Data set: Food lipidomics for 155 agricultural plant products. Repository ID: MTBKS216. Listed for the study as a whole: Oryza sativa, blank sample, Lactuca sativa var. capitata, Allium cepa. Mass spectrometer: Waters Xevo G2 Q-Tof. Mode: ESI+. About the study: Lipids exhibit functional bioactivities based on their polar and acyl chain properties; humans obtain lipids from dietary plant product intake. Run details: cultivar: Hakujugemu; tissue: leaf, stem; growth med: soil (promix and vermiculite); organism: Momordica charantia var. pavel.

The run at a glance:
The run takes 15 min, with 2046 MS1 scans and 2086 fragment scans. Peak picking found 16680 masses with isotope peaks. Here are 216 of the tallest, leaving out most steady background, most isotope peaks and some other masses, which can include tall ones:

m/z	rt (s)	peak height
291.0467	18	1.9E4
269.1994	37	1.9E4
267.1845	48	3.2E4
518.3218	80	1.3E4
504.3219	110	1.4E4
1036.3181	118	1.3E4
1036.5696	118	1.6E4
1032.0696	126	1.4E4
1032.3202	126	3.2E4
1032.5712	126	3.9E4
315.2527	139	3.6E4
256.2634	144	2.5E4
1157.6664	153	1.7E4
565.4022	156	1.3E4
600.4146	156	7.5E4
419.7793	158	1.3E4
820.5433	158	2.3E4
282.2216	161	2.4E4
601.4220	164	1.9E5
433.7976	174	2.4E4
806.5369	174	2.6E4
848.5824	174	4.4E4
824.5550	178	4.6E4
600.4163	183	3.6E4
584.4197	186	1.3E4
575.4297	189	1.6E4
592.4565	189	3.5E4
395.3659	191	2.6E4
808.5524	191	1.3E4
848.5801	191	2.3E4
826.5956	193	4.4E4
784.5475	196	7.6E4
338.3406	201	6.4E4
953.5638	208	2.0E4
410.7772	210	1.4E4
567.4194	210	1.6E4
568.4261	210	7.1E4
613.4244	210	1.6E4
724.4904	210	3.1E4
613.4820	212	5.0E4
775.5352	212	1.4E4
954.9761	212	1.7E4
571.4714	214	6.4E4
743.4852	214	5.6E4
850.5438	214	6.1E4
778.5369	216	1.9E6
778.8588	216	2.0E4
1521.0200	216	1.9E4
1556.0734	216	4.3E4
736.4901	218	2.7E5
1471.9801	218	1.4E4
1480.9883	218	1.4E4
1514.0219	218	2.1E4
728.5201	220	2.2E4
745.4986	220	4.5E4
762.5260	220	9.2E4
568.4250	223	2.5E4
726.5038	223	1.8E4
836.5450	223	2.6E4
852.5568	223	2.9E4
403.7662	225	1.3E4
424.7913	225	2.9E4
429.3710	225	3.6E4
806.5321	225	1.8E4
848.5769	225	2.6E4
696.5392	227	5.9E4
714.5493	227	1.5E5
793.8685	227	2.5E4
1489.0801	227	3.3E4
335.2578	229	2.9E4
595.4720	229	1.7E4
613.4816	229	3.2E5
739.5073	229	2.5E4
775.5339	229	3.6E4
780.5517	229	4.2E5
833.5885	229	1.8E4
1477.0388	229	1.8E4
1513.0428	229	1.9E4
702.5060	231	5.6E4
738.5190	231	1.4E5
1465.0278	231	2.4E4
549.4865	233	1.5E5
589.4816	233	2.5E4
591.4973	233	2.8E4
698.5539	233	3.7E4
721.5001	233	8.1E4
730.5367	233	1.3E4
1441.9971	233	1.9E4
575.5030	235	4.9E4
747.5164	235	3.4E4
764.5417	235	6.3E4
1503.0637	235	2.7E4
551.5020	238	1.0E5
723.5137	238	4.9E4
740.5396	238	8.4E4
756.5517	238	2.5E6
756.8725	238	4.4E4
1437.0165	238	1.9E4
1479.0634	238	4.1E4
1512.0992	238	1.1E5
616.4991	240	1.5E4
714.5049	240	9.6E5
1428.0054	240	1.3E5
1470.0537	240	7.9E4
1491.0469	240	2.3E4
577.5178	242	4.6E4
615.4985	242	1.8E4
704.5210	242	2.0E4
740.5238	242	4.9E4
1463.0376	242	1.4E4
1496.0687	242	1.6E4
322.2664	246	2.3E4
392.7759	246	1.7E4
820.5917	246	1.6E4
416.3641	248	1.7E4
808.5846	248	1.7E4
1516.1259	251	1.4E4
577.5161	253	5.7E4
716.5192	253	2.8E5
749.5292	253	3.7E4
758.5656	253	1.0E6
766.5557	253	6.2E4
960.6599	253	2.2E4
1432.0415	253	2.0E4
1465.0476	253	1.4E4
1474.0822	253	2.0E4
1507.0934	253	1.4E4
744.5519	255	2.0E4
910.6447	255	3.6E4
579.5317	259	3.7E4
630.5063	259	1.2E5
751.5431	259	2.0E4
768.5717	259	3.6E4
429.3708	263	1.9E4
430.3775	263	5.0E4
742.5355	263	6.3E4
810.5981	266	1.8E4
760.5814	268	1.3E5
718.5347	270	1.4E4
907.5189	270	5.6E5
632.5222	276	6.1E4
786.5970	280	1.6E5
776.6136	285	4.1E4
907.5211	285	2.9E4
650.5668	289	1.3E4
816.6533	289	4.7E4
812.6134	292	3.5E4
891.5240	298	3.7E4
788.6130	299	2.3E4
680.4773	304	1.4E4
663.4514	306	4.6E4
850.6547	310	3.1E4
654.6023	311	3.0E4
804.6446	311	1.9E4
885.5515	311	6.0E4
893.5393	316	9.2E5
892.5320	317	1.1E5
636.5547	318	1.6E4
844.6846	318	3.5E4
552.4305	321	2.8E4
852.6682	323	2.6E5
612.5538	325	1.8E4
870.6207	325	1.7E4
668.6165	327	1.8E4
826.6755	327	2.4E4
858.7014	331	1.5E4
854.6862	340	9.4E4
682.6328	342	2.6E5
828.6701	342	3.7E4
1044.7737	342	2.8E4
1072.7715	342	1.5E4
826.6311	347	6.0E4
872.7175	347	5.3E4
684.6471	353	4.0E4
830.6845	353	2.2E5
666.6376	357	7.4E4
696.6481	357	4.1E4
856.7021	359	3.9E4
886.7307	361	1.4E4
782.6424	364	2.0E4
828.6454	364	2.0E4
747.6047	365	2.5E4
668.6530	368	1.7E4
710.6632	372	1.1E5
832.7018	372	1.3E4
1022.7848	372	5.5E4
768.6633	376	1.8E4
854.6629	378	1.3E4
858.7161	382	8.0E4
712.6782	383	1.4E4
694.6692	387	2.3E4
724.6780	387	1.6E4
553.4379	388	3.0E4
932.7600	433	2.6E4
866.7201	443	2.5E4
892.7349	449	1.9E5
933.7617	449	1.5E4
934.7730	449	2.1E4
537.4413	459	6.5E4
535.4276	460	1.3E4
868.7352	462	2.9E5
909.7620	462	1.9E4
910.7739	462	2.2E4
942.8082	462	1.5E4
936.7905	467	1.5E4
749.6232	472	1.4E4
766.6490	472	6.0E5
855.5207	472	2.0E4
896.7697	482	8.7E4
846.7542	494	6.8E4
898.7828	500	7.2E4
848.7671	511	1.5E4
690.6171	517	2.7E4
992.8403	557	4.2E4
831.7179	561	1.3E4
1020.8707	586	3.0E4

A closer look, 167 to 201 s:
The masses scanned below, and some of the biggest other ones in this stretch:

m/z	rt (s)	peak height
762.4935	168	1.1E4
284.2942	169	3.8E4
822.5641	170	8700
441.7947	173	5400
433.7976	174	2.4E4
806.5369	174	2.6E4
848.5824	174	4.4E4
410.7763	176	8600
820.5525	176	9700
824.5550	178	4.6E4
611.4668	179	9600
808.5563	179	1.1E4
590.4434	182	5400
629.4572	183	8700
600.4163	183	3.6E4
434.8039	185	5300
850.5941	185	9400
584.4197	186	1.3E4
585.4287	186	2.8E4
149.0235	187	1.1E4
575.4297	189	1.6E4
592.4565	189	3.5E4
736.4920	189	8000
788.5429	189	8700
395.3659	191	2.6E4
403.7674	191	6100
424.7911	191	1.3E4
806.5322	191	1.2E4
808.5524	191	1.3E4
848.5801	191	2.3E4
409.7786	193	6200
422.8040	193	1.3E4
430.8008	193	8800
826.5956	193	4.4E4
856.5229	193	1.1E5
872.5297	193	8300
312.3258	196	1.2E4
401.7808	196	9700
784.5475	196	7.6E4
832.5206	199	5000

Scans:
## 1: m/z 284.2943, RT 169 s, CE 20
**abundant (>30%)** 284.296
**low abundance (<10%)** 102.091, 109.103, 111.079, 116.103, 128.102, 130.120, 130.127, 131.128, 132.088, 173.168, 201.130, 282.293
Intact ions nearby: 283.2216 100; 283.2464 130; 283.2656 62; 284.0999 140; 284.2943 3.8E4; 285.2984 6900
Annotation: Tentative composition C18H38NO+.

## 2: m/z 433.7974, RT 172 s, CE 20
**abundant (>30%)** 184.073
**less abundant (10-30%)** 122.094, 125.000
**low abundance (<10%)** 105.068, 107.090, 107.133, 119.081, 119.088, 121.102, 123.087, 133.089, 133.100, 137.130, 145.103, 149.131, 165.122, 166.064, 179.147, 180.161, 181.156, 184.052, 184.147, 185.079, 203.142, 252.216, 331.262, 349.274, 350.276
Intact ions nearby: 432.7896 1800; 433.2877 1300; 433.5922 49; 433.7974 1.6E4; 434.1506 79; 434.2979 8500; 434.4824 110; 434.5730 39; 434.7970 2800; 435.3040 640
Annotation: Reads as multiply charged ion. This ion alone may not settle the call.

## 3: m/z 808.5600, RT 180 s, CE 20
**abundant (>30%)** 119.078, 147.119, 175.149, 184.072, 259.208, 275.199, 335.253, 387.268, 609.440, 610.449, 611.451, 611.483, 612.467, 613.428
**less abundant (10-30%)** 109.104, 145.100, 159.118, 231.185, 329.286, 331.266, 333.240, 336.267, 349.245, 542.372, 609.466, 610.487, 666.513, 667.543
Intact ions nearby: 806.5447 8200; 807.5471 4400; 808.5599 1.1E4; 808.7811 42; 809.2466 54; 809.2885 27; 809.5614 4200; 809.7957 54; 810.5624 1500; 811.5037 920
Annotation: Mass differences fit C2H8NO4P to 667.543.

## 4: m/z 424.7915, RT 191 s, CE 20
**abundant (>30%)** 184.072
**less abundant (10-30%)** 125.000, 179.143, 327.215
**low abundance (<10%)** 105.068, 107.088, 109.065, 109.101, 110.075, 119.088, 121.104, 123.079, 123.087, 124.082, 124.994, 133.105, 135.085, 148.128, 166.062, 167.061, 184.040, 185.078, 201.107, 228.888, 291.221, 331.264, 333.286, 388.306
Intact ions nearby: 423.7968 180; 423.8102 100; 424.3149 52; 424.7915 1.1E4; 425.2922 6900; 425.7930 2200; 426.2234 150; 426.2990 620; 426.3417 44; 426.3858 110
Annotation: Reads as multiply charged ion. This ion alone may not settle the call.

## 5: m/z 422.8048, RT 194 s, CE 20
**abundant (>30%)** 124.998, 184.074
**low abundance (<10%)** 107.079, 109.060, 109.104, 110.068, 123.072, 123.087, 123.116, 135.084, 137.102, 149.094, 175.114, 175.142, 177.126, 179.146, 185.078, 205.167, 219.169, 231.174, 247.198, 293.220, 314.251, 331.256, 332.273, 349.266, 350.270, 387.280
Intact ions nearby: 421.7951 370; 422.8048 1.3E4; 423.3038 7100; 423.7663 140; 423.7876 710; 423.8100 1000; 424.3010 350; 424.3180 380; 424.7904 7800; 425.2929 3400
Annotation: Reads as multiply charged ion. This ion alone may not settle the call.

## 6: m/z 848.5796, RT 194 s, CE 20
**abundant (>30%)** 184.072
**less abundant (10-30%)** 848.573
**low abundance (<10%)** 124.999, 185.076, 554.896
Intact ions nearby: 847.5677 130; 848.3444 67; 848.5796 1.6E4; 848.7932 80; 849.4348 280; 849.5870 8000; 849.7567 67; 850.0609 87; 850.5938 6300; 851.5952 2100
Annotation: Likely the lipid PC 40:7;O (C48H82NO9P, [M+H]+). This scan alone may not settle the call.
Peak formulas, by exact mass: 184.072 = C5H15NO4P+; 848.573 = precursor

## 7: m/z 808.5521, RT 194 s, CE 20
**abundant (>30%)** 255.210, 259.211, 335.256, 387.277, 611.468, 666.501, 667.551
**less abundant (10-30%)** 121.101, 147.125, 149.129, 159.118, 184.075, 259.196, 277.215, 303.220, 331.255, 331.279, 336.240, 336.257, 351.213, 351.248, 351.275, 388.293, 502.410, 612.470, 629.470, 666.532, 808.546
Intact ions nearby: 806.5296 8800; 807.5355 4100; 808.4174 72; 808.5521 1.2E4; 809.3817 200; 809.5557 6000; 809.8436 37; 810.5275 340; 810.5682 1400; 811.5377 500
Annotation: Tentative composition C45H79NO9P+. This scan alone may not settle the call.
Peak formulas, by exact mass: 159.118 = C12H15+; 255.210 = C19H27+; 277.215 = C18H29O2+; 335.256 = C21H35O3+; 336.240 = C16H34NO6+; 351.213 = C27H27+; 351.275 = C18H39O6+; 502.410 = C28H56NO6+; 808.546 = precursor

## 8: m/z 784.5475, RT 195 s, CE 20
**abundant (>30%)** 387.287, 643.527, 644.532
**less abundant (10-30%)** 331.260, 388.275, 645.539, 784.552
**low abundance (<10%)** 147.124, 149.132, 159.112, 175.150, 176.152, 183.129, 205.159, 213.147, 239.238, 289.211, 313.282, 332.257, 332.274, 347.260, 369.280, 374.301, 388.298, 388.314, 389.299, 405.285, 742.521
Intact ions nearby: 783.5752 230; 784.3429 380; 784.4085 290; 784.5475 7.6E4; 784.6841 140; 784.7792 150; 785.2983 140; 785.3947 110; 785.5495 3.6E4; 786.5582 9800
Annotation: Ion C43H79NO9P+, likely [M+H]+ of C43H78NO9P; structure open.
Peak formulas, by exact mass: 175.150 = C13H19+; 213.147 = C12H21O3+; 331.260 = C22H35O2+; 387.287 = C25H39O3+; 643.527 = C41H71O5+; 784.552 = precursor

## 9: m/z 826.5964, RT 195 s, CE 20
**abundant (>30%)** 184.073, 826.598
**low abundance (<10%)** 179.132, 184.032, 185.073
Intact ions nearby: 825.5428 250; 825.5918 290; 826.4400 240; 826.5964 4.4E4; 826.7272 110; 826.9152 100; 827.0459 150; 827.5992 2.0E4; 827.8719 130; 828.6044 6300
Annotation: Ion C46H85NO9P+, likely [M+H]+ of C46H84NO9P; structure open.
Peak formulas, by exact mass: 184.073 = C5H15NO4P+; 826.598 = precursor

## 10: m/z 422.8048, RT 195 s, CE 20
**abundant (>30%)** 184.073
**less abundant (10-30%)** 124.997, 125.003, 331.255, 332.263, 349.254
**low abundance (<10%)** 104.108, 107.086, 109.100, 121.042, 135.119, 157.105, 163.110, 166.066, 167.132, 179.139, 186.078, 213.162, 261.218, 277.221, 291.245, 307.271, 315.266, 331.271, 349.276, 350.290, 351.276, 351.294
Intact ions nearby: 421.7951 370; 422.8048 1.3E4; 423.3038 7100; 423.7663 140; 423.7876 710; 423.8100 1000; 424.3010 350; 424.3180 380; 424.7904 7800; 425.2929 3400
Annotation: Reads as multiply charged ion. This ion alone may not settle the call.

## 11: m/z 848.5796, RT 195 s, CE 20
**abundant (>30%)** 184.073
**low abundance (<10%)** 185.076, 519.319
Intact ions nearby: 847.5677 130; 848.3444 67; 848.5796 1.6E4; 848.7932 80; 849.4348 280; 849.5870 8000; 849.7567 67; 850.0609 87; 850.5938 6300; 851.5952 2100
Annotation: Comes out with scan 9, and the two masses fit one molecule, C46H84NO9P, as [M+H]+ there and [M+Na]+ here. So this ion is probably C46H84NNaO9P+.

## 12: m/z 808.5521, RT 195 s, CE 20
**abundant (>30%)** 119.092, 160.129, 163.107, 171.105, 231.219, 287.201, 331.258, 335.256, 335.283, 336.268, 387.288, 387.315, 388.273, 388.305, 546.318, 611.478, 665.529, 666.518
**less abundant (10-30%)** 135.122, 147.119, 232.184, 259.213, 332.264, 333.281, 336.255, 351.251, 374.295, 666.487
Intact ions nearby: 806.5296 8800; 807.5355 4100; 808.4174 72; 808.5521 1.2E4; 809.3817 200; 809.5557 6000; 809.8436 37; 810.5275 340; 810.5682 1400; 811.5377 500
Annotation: Likely the lipid PE 40:6;O (C45H78NO9P, [M+H]+). This scan alone may not settle the call.
Peak formulas, by exact mass: 287.201 = C19H27O2+; 333.281 = C22H37O2+; 335.256 = C21H35O3+; 336.255 = C20H34NO3+; 351.251 = C21H35O4+; 387.288 = C25H39O3+; 388.305 = C21H42NO5+; 546.318 = C27H49NO8P+; 666.518 = C39H73NO5P+

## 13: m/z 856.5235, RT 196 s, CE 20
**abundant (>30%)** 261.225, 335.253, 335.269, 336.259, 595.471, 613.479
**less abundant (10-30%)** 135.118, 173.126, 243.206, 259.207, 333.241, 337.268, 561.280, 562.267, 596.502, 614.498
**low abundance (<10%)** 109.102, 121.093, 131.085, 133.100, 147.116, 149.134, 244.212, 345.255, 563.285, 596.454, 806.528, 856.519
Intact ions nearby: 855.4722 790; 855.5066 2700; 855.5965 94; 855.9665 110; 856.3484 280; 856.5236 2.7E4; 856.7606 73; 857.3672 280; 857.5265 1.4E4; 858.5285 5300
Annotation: Low-mass fragments fit 149.134 C11H17+, 135.118 C10H15+, 109.102 C8H13+.

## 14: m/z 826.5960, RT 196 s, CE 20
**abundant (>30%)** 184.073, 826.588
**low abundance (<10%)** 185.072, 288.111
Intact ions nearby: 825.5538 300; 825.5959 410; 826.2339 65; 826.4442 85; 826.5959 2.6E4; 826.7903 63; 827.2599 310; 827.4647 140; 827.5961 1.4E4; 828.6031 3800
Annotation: Ion C46H85NO9P+, likely [M+H]+ of C46H84NO9P; structure open.
Peak formulas, by exact mass: 184.073 = C5H15NO4P+; 826.588 = precursor

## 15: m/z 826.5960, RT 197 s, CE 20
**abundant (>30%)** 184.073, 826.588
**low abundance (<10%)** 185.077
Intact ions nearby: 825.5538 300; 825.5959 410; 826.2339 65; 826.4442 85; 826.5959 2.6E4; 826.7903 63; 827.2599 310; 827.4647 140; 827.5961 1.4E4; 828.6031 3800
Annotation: Tentative composition C46H85NO9P+.
Peak formulas, by exact mass: 184.073 = C5H15NO4P+; 826.588 = precursor

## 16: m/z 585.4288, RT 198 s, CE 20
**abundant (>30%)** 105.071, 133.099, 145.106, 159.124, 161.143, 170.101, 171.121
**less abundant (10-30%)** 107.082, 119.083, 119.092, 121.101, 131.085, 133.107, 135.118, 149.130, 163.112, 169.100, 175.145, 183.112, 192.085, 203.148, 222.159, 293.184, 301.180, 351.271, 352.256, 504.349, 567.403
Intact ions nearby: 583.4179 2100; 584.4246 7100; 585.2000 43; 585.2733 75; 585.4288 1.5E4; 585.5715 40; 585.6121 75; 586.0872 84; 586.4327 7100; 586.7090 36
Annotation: Ion formula C40H57O3+; adduct and structure open. This scan alone may not settle the call. Much of the strong signal is not assigned to this ion.

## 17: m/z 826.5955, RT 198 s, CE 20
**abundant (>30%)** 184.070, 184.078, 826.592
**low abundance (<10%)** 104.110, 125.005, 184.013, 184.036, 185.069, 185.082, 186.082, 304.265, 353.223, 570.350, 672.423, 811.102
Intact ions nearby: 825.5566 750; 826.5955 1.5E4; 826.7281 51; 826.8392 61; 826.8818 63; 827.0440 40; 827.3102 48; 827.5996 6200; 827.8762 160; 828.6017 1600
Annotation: Tentative composition C46H85NO9P+. This scan alone may not settle the call.

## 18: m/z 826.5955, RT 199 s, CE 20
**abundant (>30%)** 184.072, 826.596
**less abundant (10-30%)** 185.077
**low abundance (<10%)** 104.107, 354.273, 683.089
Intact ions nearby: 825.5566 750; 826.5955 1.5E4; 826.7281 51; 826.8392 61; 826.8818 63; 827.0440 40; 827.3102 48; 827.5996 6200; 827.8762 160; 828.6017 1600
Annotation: Tentative composition C46H85NO9P+.
Peak formulas, by exact mass: 104.107 = C5H14NO+; 184.072 = C5H15NO4P+; 826.596 = precursor

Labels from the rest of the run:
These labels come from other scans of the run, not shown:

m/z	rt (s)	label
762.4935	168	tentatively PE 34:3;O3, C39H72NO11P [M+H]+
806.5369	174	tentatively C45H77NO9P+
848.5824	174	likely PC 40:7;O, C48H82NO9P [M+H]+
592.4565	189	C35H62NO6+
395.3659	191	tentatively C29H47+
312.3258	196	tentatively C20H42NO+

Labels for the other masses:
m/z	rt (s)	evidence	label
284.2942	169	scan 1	tentatively C18H38NO+
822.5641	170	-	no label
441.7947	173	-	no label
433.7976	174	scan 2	probably a multiply charged ion
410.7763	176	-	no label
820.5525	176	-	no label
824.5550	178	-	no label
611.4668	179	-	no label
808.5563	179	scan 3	no label
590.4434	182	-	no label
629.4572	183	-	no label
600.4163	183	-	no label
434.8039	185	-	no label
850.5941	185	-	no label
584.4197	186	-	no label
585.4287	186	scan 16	probably C40H57O3+ (the spectrum may be mixed)
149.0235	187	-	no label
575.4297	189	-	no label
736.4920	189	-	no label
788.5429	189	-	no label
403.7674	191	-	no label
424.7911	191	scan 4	probably a multiply charged ion
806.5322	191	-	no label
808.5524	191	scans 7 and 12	likely PE 40:6;O, C45H78NO9P [M+H]+
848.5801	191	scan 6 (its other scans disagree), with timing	likely PC 40:7;O, C48H82NO9P [M+H]+, though it may just be [M+Na]+ of the molecule that gives 826.5956 (C46H84NO9P)
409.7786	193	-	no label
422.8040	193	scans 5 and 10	probably a multiply charged ion
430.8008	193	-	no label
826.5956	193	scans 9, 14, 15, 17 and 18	probably C46H84NO9P [M+H]+
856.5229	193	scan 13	no label
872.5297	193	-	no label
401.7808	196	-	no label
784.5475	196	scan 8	probably C43H78NO9P [M+H]+
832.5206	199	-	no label